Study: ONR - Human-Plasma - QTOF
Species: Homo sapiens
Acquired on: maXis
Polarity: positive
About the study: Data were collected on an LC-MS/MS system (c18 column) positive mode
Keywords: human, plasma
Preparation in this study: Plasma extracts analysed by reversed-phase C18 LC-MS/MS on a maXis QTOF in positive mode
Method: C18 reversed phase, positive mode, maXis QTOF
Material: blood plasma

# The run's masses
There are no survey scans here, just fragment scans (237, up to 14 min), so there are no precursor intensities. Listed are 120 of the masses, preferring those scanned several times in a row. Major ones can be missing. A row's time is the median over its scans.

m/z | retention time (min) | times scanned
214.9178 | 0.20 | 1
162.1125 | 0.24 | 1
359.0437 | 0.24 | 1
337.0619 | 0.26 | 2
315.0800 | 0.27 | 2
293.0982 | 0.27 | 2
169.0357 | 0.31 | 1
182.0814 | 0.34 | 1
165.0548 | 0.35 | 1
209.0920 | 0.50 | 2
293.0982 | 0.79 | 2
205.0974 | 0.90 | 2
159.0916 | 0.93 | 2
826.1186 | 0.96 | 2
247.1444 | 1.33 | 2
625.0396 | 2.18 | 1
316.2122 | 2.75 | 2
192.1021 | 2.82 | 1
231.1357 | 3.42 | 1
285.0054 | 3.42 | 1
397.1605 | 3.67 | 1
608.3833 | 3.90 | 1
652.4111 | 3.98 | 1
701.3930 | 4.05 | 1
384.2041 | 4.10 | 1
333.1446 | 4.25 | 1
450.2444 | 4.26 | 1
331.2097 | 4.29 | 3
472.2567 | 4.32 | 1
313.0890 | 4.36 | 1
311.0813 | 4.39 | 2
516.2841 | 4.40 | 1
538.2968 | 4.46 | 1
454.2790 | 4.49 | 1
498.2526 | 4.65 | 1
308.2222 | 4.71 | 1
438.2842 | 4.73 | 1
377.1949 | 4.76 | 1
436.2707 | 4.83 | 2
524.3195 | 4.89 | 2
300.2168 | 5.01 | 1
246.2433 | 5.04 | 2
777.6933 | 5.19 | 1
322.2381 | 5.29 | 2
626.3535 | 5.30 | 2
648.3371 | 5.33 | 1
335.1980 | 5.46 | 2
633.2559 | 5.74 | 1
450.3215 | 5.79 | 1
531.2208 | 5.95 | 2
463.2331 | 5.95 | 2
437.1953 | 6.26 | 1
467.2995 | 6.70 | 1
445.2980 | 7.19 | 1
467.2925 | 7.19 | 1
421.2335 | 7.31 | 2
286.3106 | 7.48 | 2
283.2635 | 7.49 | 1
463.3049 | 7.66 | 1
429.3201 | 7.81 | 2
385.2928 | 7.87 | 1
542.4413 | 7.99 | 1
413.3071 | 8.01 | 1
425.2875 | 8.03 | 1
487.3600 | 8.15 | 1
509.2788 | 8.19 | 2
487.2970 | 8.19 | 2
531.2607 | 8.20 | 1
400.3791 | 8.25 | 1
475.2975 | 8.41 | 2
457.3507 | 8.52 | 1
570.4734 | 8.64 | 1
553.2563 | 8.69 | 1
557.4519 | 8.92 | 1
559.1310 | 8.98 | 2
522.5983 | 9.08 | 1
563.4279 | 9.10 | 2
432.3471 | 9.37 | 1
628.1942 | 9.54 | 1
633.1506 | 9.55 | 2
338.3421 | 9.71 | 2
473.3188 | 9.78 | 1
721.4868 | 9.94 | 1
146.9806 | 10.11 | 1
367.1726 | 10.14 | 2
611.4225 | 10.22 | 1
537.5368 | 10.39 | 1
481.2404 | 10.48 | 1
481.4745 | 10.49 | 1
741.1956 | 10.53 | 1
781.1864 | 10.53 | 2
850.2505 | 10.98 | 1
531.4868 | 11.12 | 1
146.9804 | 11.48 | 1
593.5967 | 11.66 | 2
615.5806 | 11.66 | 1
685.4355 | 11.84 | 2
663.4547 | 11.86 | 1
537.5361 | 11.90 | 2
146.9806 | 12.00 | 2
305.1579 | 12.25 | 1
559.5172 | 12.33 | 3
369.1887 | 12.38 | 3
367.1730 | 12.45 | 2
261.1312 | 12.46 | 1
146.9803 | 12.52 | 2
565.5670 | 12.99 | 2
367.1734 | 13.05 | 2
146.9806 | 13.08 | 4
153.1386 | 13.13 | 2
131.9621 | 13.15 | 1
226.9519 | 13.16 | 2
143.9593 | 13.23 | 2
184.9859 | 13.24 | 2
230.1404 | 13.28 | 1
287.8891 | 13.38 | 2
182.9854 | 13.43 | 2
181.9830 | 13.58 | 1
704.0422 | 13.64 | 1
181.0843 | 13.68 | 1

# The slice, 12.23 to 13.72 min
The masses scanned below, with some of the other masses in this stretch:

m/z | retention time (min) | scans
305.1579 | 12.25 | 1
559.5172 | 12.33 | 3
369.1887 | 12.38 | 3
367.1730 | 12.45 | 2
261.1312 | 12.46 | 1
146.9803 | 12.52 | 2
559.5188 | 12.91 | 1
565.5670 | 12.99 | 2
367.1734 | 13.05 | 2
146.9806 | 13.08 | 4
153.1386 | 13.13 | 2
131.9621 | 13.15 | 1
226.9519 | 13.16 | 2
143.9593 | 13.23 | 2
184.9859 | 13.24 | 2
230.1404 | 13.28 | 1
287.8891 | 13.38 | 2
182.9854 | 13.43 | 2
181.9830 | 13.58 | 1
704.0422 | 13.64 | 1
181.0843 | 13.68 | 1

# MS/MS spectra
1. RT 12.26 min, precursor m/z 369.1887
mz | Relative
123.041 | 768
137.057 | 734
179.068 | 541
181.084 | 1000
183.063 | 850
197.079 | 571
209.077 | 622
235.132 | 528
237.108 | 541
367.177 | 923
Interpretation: C17H30NaO7+; most likely C17H30O7 as [M+Na]+. No structure assigned. This scan alone may not settle the call. Confidence 0.71.
Assigned peaks: 123.041 = C5H8NaO2+ | 137.057 = C6H10NaO2+ | 179.068 = C8H12NaO3+ | 181.084 = C8H14NaO3+ | 183.063 = C7H12NaO4+ | 197.079 = C8H14NaO4+ | 235.132 = C12H20NaO3+

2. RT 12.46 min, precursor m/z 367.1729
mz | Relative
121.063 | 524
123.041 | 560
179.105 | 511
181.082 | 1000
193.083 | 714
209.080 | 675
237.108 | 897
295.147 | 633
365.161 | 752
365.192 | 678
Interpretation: Best ion formula, uncertain: C17H28NaO7+. This spectrum alone may not be enough to confirm it.

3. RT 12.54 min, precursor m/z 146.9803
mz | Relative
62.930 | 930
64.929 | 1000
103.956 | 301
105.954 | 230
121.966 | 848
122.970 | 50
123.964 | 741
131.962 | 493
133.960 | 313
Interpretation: Likely inorganic or metal-containing ion. Confidence 0.80.

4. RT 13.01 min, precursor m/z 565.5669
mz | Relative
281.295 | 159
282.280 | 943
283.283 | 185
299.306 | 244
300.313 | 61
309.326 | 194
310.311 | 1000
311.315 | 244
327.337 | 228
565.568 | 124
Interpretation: [M+H]+ of C36H72N2O2; a weak lead is N-[2-(hexadecanoylamino)ethyl]octadecanamide, CCCCCCCCCCCCCCCCCC(=O)NCCNC(=O)CCCCCCCCCCCCCCC or something close to it. Confidence 0.58. Class: Fatty Acyls.
Assigned peaks: 281.295 = C18H37N2+ | 282.280 = C18H36NO+ | 299.306 = C18H39N2O+ | 310.311 = C20H40NO+ | 327.337 = C20H43N2O+ | 565.568 = C36H73N2O2+ precursor

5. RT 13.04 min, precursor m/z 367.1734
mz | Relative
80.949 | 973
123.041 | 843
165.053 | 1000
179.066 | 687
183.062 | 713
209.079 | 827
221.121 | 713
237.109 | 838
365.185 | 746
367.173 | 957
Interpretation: Best ion formula, uncertain: C17H28NaO7+. This scan alone may not settle the call.

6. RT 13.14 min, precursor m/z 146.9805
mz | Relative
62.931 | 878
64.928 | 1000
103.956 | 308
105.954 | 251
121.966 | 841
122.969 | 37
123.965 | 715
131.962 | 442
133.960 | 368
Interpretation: Likely inorganic or metal-containing ion. Confidence 0.80.

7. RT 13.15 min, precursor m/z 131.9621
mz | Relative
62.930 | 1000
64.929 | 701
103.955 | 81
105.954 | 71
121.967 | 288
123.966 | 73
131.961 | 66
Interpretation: Likely inorganic or metal-containing ion. Confidence 0.80.

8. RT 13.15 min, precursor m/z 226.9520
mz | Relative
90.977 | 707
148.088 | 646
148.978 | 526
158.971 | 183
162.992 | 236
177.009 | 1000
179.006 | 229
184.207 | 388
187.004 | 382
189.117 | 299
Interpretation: Likely salt cluster ion. This scan alone may not settle the call. Confidence 0.92.

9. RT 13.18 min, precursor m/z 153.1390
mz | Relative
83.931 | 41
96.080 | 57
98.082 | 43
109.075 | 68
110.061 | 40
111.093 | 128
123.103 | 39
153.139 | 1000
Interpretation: Ion formula C9H17N2+; adduct and structure open. This scan alone may not settle the call.

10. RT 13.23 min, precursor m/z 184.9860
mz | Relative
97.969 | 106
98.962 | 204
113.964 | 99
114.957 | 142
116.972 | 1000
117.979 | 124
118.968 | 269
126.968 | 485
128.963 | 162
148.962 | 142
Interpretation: Likely inorganic or metal-containing ion. Confidence 0.80.

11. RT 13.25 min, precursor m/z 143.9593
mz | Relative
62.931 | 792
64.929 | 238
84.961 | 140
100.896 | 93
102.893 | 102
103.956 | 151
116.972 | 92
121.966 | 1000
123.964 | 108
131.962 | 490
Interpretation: Likely inorganic or metal-containing ion. Confidence 0.80.

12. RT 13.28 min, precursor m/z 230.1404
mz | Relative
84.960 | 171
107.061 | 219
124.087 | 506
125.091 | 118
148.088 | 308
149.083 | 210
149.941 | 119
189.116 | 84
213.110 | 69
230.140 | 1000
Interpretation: Best ion formula, uncertain: C12H16N5+. This spectrum alone may not be enough to confirm it.

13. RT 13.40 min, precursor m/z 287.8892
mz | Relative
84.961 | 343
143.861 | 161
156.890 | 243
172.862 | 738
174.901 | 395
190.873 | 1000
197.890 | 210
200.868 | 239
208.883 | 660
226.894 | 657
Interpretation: Likely inorganic or metal-containing ion. Confidence 0.80.

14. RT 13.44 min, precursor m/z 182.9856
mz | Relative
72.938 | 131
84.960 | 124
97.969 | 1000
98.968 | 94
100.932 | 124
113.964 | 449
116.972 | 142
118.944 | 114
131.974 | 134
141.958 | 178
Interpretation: Likely inorganic or metal-containing ion. Confidence 0.80.

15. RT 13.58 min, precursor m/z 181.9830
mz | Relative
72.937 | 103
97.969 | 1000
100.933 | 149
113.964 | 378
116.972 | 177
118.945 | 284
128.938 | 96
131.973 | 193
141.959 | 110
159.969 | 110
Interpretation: Likely inorganic or metal-containing ion. Confidence 0.80.

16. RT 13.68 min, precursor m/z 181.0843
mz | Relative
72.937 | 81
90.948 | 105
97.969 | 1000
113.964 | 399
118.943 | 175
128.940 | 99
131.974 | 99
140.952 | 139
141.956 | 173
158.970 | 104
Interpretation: Likely inorganic or metal-containing ion. Confidence 0.80.

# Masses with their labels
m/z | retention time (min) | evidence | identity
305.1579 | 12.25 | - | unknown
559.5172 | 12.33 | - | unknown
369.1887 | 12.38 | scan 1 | probably C17H30O7 [M+Na]+
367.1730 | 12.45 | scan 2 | tentatively C17H28NaO7+
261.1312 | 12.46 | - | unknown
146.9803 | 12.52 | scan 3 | probably an inorganic or metal-containing ion
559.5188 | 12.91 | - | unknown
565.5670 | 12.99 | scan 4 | tentatively N-[2-(hexadecanoylamino)ethyl]octadecanamide or an isomer, C36H72N2O2 [M+H]+, usually a lab contaminant
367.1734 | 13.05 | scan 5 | tentatively C17H28NaO7+
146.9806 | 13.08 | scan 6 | probably an inorganic or metal-containing ion
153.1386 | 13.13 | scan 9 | probably C9H17N2+
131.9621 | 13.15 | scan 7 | probably an inorganic or metal-containing ion
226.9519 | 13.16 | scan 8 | probably a salt cluster ion
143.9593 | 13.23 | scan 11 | probably an inorganic or metal-containing ion
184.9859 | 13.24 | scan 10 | probably an inorganic or metal-containing ion
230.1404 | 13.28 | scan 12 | tentatively C12H16N5+
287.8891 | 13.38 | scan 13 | probably an inorganic or metal-containing ion
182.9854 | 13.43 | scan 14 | probably an inorganic or metal-containing ion
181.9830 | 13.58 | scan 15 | probably an inorganic or metal-containing ion
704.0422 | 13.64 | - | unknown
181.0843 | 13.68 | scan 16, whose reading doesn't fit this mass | unknown